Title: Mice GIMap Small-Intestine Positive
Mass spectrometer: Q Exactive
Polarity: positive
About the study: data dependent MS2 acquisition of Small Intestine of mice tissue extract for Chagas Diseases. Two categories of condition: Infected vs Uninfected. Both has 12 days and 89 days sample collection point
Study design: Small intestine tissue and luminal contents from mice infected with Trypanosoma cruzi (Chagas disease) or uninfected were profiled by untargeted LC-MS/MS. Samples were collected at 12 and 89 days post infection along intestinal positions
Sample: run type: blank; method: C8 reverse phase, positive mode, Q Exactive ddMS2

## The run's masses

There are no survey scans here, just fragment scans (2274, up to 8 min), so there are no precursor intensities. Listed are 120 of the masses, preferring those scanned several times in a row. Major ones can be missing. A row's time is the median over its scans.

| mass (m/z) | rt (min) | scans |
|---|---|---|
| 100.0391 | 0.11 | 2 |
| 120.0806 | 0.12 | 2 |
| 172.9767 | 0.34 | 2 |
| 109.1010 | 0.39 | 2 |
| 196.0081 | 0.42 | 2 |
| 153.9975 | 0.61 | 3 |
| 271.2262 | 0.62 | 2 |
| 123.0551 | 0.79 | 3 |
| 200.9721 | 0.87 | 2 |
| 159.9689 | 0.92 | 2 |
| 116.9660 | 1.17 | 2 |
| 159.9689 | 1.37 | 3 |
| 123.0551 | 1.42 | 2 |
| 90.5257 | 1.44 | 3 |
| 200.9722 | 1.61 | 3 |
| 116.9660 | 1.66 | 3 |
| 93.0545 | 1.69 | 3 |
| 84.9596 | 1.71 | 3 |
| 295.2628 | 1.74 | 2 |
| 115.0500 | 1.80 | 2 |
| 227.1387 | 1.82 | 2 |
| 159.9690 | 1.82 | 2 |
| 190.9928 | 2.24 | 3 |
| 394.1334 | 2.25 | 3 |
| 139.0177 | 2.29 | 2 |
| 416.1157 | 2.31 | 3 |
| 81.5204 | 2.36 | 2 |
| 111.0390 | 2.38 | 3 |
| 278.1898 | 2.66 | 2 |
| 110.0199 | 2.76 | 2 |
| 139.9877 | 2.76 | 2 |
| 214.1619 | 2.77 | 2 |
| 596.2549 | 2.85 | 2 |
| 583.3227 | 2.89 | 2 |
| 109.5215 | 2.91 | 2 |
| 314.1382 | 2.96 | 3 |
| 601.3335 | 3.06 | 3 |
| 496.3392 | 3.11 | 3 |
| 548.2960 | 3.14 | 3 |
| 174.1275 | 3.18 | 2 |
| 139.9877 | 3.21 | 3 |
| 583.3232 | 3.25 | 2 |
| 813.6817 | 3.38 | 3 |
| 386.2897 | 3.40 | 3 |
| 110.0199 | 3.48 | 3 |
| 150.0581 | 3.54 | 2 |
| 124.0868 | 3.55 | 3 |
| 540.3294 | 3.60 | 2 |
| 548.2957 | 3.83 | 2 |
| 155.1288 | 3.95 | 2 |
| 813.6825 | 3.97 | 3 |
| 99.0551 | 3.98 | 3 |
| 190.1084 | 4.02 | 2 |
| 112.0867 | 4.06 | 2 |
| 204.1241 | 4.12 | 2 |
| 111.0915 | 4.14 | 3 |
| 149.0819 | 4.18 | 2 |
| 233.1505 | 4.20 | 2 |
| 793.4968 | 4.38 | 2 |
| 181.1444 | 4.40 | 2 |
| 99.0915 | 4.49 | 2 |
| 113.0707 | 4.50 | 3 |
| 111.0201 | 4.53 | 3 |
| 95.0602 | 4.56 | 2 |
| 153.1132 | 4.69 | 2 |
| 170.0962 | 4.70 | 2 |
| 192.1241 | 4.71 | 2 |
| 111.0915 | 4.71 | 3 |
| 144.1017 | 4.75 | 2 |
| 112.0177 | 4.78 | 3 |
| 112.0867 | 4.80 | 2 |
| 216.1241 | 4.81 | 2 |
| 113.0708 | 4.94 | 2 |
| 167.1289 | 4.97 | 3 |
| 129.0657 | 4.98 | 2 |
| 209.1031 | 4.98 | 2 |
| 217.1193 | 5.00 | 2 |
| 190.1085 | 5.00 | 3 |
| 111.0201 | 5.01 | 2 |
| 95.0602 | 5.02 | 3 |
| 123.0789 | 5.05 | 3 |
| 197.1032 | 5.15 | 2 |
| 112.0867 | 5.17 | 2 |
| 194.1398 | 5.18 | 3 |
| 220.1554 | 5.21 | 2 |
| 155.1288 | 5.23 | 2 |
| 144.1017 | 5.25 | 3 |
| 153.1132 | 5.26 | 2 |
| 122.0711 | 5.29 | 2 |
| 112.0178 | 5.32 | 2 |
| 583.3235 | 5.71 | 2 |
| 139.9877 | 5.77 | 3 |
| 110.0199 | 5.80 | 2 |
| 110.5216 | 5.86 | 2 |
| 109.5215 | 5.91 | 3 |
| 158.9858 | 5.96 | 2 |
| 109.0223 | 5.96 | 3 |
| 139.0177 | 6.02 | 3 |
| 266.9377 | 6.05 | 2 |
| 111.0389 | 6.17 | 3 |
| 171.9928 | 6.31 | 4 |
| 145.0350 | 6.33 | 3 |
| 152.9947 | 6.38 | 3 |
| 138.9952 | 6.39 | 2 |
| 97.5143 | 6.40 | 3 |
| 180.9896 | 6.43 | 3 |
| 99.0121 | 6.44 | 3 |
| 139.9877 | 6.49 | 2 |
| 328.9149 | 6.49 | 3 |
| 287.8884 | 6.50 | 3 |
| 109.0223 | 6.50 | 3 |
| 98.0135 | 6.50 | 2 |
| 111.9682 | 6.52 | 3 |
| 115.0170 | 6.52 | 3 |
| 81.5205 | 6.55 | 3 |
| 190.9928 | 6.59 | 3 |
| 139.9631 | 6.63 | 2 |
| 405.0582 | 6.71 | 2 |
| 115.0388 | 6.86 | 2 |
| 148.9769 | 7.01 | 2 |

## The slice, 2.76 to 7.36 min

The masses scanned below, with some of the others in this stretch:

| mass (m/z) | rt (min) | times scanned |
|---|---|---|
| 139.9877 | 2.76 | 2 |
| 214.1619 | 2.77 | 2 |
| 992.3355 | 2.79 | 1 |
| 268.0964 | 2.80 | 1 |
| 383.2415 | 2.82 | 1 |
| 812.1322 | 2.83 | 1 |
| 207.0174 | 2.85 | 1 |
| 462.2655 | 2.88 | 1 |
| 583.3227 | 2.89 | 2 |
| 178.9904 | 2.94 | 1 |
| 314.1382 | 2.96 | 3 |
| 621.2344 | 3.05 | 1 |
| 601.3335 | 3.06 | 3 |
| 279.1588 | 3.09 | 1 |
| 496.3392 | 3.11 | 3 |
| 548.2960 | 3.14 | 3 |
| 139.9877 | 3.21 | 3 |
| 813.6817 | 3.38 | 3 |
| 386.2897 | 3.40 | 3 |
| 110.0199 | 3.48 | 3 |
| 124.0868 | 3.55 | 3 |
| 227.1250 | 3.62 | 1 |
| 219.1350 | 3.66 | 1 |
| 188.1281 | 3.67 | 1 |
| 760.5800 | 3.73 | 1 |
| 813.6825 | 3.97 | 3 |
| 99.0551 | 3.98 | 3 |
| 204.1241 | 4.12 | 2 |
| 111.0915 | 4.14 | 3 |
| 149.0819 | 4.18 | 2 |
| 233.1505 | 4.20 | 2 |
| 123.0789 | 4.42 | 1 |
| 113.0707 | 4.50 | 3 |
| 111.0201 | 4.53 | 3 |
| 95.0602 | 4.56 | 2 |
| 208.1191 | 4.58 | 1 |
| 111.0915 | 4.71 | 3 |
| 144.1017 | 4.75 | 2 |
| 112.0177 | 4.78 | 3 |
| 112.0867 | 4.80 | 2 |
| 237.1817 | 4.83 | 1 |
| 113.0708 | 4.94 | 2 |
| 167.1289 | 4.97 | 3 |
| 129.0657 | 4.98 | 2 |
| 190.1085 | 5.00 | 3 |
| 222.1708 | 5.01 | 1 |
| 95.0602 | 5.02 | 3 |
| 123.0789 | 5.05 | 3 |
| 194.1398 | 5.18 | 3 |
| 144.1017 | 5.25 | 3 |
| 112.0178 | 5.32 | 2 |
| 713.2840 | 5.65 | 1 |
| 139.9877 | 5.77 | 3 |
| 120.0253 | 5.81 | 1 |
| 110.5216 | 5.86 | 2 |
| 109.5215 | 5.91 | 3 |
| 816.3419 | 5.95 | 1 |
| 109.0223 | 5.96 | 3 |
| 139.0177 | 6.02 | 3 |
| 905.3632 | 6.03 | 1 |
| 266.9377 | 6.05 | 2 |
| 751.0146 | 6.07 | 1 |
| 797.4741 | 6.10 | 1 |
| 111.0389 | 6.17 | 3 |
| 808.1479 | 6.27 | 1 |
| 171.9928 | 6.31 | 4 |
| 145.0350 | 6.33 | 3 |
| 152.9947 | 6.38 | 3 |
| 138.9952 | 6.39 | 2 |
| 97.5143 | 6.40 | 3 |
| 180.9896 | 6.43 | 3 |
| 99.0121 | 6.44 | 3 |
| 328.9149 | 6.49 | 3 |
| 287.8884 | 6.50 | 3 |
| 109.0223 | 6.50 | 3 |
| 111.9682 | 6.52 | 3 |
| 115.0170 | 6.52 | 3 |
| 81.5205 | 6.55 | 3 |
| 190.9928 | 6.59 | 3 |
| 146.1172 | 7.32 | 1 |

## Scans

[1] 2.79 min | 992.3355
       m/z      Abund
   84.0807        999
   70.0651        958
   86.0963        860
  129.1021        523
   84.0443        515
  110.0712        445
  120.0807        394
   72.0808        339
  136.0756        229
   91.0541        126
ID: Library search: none. No confident formula. By mass alone: 136.0756 C8H10NO+, 129.1021 C6H13N2O+, 120.0807 C8H10N+, 110.0712 C5H8N3+, 91.0541 C7H7+, 86.0963 C5H12N+, 84.0807 C5H10N+, 84.0443 C4H6NO+, 72.0808 C4H10N+, 70.0651 C4H8N+. Possible markers: 136.0756 (tyrosine immonium), 120.0807 (phenylalanine immonium), 110.0712 (histidine immonium).

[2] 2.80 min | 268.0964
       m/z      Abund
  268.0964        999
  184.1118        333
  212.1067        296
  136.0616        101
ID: The ion is C16H14NO3+. Estimated probability 0.97. Likely class: Coumarins and derivatives. Possibly formed in the source.
Peaks:
  184.1118 C13H14N+ loss of C3O3
  212.1067 C14H14NO+ loss of C2O2
  268.0964 C16H14NO3+ (precursor)

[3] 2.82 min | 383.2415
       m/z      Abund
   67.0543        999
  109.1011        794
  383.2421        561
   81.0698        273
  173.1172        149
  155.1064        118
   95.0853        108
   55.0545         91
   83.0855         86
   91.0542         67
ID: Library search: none. Ranked ion formulas (unconfirmed): C21H35O6+ 0.59. Under C21H35O6+: fragments: 173.1172 C9H17O3+, 155.1064 C9H15O2+, 109.1011 C8H13+, 95.0853 C7H11+, 91.0542 C7H7+, 83.0855 C6H11+, 81.0698 C6H9+, 67.0543 C5H7+, 55.0545 C4H7+.

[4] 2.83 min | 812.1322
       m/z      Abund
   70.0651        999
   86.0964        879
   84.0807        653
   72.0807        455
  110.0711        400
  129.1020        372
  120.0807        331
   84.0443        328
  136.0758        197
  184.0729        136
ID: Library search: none. No confident formula. By mass alone: 136.0758 C8H10NO+, 129.1020 C6H13N2O+, 120.0807 C8H10N+, 110.0711 C5H8N3+, 86.0964 C5H12N+, 84.0807 C5H10N+, 84.0443 C4H6NO+, 72.0807 C4H10N+, 70.0651 C4H8N+. Possible markers: 136.0758 (tyrosine immonium), 120.0807 (phenylalanine immonium), 110.0711 (histidine immonium).

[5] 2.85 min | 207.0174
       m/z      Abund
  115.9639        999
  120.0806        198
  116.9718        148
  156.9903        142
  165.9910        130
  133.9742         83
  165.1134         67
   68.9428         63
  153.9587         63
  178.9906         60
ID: Reads as inorganic or metal-containing ion. Estimated probability 0.80.

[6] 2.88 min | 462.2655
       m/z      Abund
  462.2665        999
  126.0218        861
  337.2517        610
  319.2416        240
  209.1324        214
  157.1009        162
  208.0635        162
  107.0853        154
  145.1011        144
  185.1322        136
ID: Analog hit: (((7a,12b)-7,12-dihydroxy-24-oxocholan-24-yl)amino)ethanesulfonic acid | CC(CCC(=O)NCCS(=O)(=O)O)C1CCC2C3C(O)CC4CCCCC4(C)C3CC(O)C12C | [M+H-2H2O]+ | delta -2.0157 | -H2. That gives C26H40NO4S+. The scaffold is a hypothesis.
Peaks:
  107.0853 C8H11+
  126.0218 C2H8NO3S+
  145.1011 C11H13+
  157.1009 C12H13+
  185.1322 C14H17+
  208.0635 C7H14NO4S+
  209.1324 C16H17+
  319.2416 C24H31+
  337.2517 C24H33O+
  462.2665 C26H40NO4S+ (precursor)

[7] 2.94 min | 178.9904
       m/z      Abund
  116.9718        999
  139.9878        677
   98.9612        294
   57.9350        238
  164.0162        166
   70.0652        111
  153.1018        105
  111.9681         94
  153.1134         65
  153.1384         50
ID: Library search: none. No confident formula.

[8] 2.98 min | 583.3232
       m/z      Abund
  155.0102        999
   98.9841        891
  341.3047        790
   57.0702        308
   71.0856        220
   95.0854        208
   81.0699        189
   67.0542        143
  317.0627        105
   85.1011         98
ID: Likely the lipid LPI 18:0 (C27H53O12P, [M+H-H2O]+). Estimated probability 0.85.
Peaks:
  57.0702 C4H9+
  67.0542 C5H7+
  71.0856 C5H11+
  81.0699 C6H9+
  85.1011 C6H13+
  95.0854 C7H11+
  98.9841 H4O4P+
  155.0102 C3H8O5P+
  317.0627 C9H18O10P+
  341.3047 C21H41O3+

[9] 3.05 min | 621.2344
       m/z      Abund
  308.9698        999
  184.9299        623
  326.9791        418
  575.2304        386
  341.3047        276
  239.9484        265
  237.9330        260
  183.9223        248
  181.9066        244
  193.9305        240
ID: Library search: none. No confident formula. Precursor loses CH2O2 to 575.2304.

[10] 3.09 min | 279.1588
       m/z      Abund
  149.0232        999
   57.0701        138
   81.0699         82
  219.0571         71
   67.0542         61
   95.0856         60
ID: [M+H]+ of C16H22O4; a weak lead is Dibutyl phthalate, CCCCOC(=O)c1ccccc1C(=O)OCCCC or something close to it. Estimated probability 0.65. Likely class: Benzene and substituted derivatives.
Peaks:
  57.0701 C4H9+
  67.0542 C5H7+
  81.0699 C6H9+
  95.0856 C7H11+
  149.0232 C8H5O3+

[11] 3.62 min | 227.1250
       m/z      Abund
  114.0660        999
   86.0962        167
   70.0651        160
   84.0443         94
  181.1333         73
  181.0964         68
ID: Best ion formula, uncertain: C8H15N6O2+. Estimated probability 0.80.
Peaks:
  70.0651 C4H8N+
  84.0443 C4H6NO+
  86.0962 C5H12N+
  114.0660 C4H8N3O+

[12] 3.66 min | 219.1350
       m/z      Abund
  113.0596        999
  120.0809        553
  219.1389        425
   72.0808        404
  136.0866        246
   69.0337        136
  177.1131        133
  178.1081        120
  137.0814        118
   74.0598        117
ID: The ion is C10H15N6+. Another ion of the same compound would help confirm this. Estimated probability 0.98.
Peaks:
  72.0808 C4H10N+
  136.0866 C7H10N3+ loss of C3H5N3
  137.0814 C6H9N4+ loss of C4H6N2
  178.1081 C8H12N5+ loss of C2H3N

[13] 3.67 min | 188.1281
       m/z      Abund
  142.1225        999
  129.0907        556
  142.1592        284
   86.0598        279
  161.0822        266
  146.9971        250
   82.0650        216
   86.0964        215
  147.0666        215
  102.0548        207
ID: Likely formula C9H17NO3 ([M+H]+, ion C9H18NO3+). Estimated probability 0.87. Likely class: Carboxylic acids and derivatives.
Peaks:
  82.0650 C5H8N+
  86.0598 C4H8NO+
  86.0964 C5H12N+
  102.0548 C4H8NO2+ loss of C5H10O
  129.0907 C7H13O2+ loss of C2H5NO
  142.1225 C8H16NO+ loss of CH2O2

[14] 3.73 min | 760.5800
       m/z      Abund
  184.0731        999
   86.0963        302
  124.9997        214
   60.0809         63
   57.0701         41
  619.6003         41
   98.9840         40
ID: Likely formula C42H82NO8P ([M+H]+, ion C42H83NO8P+). Estimated probability 0.96. Likely class: Glycerophospholipids.
Peaks:
  57.0701 C4H9+
  60.0809 C3H10N+
  86.0963 C5H12N+
  98.9840 H4O4P+
  124.9997 C2H6O4P+
  184.0731 C5H15NO4P+
  619.6003 C41H79O3+

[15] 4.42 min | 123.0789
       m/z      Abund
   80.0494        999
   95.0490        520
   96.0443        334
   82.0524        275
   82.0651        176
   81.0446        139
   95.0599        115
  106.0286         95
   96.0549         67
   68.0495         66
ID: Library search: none. No confident formula. By mass alone: 95.0599 C5H7N2+, 95.0490 C6H7O+, 82.0651 C5H8N+, 81.0446 C4H5N2+, 80.0494 C5H6N+, 68.0495 C4H6N+.

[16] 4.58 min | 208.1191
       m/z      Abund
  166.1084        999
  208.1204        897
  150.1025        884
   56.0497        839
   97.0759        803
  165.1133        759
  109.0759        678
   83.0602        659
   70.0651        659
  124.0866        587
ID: The ion is C9H14N5O+. Another ion of the same compound would help confirm this. Estimated probability 0.90.
Peaks:
  56.0497 C3H6N+
  70.0651 C4H8N+
  83.0602 C4H7N2+
  97.0759 C5H9N2+
  109.0759 C6H9N2+ loss of C3H5N3O
  124.0866 C6H10N3+ loss of C3H4N2O
  150.1025 C8H12N3+ loss of CH2N2O
  165.1133 C8H13N4+ loss of HNCO
  166.1084 C7H12N5+ loss of C2H2O
  208.1204 C9H14N5O+ (precursor)

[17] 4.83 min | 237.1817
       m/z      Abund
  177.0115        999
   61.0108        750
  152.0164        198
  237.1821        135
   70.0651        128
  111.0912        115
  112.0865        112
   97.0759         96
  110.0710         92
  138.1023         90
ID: The ion is C11H21N6+. Another ion of the same compound would help confirm this. Much of the strong signal is not assigned to this ion.

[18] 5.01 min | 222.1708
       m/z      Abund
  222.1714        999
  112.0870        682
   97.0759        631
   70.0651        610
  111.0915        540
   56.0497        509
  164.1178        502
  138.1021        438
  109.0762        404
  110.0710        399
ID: Likely formula C11H19N5 ([M+H]+, ion C11H20N5+). Estimated probability 0.82.
Peaks:
  56.0497 C3H6N+
  70.0651 C4H8N+
  97.0759 C5H9N2+
  109.0762 C6H9N2+
  110.0710 C5H8N3+
  111.0915 C6H11N2+
  112.0870 C5H10N3+
  138.1021 C7H12N3+ loss of C4H8N2
  164.1178 C9H14N3+ loss of C2H6N2
  222.1714 C11H20N5+ (precursor)

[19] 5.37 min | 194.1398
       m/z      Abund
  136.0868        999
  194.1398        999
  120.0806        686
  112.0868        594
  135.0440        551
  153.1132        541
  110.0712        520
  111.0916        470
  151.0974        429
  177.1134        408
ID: Best ion formula, uncertain: C9H16N5+. Estimated probability 0.83.
Peaks:
  110.0712 C5H8N3+ loss of C4H8N2
  111.0916 C6H11N2+ loss of C3H5N3
  112.0868 C5H10N3+ loss of C4H6N2
  136.0868 C7H10N3+ loss of C2H6N2
  151.0974 C7H11N4+ loss of C2H5N
  153.1132 C7H13N4+ loss of C2H3N
  194.1398 C9H16N5+ (precursor)

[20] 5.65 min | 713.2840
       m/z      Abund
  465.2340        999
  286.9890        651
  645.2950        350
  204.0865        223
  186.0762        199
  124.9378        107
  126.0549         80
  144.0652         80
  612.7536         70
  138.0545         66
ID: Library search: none. Ranked ion formulas (unconfirmed): C35H45N4O10S+ 0.09. By mass alone: 144.0652 C6H10NO3+, 138.0545 C7H8NO2+, 126.0549 C6H8NO2+.

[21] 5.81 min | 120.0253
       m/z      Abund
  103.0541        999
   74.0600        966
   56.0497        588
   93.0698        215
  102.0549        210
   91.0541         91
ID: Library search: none. No confident formula.

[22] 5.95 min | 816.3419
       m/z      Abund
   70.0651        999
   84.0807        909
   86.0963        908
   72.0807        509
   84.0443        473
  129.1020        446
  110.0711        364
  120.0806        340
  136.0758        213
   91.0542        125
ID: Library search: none. No confident formula. By mass alone: 136.0758 C8H10NO+, 129.1020 C6H13N2O+, 120.0806 C8H10N+, 110.0711 C5H8N3+, 91.0542 C7H7+, 86.0963 C5H12N+, 84.0807 C5H10N+, 84.0443 C4H6NO+, 72.0807 C4H10N+, 70.0651 C4H8N+. Possible markers: 136.0758 (tyrosine immonium), 120.0806 (phenylalanine immonium), 110.0711 (histidine immonium).

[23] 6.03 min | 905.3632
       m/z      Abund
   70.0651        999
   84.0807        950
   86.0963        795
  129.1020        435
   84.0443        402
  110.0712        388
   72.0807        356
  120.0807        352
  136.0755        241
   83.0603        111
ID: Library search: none. No confident formula. By mass alone: 136.0755 C8H10NO+, 129.1020 C6H13N2O+, 120.0807 C8H10N+, 110.0712 C5H8N3+, 86.0963 C5H12N+, 84.0807 C5H10N+, 84.0443 C4H6NO+, 83.0603 C4H7N2+, 72.0807 C4H10N+, 70.0651 C4H8N+. Possible markers: 136.0755 (tyrosine immonium), 120.0807 (phenylalanine immonium), 110.0712 (histidine immonium).

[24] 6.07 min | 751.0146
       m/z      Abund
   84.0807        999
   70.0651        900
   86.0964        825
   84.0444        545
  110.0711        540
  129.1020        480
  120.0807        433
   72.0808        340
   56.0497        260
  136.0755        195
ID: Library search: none. No confident formula. By mass alone: 136.0755 C8H10NO+, 129.1020 C6H13N2O+, 120.0807 C8H10N+, 110.0711 C5H8N3+, 86.0964 C5H12N+, 84.0807 C5H10N+, 84.0444 C4H6NO+, 72.0808 C4H10N+, 70.0651 C4H8N+, 56.0497 C3H6N+. Possible markers: 136.0755 (tyrosine immonium), 120.0807 (phenylalanine immonium), 110.0711 (histidine immonium).

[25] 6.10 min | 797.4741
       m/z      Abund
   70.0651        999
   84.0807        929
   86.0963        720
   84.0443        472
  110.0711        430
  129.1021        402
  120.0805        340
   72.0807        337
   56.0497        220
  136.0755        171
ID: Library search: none. No confident formula. By mass alone: 136.0755 C8H10NO+, 129.1021 C6H13N2O+, 120.0805 C8H10N+, 110.0711 C5H8N3+, 86.0963 C5H12N+, 84.0807 C5H10N+, 84.0443 C4H6NO+, 72.0807 C4H10N+, 70.0651 C4H8N+, 56.0497 C3H6N+. Possible markers: 136.0755 (tyrosine immonium), 120.0805 (phenylalanine immonium), 110.0711 (histidine immonium).

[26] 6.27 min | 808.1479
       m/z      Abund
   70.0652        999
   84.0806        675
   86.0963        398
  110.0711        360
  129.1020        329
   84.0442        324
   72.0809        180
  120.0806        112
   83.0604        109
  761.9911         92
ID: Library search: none. No confident formula. By mass alone: 129.1020 C6H13N2O+, 120.0806 C8H10N+, 110.0711 C5H8N3+, 86.0963 C5H12N+, 84.0806 C5H10N+, 84.0442 C4H6NO+, 83.0604 C4H7N2+, 72.0809 C4H10N+, 70.0652 C4H8N+. Possible markers: 110.0711 (histidine immonium), 86.0963 (leucine or isoleucine immonium), 84.0806 (lysine or pipecolate immonium).

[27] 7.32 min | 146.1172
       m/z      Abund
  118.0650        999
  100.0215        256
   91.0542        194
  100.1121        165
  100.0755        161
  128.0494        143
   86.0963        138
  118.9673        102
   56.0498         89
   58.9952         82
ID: The ion is C7H16NO2+.

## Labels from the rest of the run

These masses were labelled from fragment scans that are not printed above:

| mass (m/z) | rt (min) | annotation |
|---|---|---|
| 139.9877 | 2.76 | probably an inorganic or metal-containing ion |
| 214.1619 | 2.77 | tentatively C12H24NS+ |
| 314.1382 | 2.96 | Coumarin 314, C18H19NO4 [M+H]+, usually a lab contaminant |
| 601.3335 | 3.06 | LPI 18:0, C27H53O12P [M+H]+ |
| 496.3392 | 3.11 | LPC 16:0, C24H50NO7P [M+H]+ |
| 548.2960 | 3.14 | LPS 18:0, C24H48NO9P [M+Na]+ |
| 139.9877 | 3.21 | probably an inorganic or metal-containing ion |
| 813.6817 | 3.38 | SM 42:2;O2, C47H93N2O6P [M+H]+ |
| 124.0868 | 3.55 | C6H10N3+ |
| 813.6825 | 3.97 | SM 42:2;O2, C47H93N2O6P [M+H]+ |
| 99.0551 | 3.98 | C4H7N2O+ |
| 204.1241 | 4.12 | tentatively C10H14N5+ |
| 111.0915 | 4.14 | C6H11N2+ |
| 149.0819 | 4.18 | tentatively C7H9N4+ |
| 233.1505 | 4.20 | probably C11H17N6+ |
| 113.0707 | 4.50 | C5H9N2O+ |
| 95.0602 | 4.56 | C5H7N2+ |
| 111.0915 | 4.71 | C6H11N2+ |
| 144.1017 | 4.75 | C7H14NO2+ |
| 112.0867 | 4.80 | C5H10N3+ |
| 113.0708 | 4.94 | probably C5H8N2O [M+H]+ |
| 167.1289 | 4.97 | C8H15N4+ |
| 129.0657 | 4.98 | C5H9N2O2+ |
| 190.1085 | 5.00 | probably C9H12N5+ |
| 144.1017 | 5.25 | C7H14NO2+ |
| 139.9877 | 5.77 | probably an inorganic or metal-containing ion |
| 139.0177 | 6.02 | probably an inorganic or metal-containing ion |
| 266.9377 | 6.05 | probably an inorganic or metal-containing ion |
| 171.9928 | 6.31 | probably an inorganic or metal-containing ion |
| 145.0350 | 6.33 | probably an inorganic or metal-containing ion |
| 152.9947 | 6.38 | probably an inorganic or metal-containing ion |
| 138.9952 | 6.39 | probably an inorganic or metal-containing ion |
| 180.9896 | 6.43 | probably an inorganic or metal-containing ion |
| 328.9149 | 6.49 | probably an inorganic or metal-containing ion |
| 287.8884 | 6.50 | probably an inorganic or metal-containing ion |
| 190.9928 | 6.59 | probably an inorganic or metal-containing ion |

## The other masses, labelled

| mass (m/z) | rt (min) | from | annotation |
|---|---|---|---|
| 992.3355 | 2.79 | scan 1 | unassigned |
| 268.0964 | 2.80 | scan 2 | C16H14NO3+ |
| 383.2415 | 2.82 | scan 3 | unassigned |
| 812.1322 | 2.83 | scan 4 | unassigned |
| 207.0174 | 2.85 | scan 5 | probably an inorganic or metal-containing ion |
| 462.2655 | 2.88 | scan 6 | C26H40NO4S+ |
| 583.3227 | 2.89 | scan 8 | likely LPI 18:0, C27H53O12P [M+H-H2O]+ |
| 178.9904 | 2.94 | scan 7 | unassigned |
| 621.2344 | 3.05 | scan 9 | unassigned |
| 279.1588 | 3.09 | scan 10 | tentatively Dibutyl phthalate or an isomer, C16H22O4 [M+H]+, usually a lab contaminant |
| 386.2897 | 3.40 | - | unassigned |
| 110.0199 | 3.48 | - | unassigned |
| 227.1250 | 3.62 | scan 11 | tentatively C8H15N6O2+ |
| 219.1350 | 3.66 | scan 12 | probably C10H15N6+ |
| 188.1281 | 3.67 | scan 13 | probably C9H17NO3 [M+H]+ |
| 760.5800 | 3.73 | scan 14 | probably C42H82NO8P [M+H]+ |
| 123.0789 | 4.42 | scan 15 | unassigned |
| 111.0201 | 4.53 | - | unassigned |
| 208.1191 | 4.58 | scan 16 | probably C9H14N5O+ |
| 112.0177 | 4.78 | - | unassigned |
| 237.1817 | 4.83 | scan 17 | probably C11H21N6+ (the spectrum may be mixed) |
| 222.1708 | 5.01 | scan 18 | probably C11H19N5 [M+H]+ |
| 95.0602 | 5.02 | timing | probably [M+H-H2O]+ of the molecule that gives 113.0708 (C5H8N2O) |
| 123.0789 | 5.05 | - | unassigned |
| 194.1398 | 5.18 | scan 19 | tentatively C9H16N5+ |
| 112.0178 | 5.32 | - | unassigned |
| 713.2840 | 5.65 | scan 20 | unassigned |
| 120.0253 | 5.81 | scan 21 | unassigned |
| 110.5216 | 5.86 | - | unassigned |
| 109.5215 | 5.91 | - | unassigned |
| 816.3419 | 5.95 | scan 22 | unassigned |
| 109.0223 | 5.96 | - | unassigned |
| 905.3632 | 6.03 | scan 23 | unassigned |
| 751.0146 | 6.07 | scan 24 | unassigned |
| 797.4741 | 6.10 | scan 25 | unassigned |
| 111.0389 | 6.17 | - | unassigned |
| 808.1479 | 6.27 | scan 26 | unassigned |
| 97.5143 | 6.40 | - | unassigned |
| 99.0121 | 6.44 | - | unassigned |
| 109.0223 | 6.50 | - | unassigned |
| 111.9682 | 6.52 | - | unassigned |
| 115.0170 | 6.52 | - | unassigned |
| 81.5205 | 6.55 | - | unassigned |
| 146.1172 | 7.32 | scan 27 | probably C7H16NO2+ |

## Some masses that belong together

- At 4.94 min, 2 masses probably come from one molecule, C5H8N2O: 113.0708 [M+H]+ and 95.0602 [M+H-H2O]+.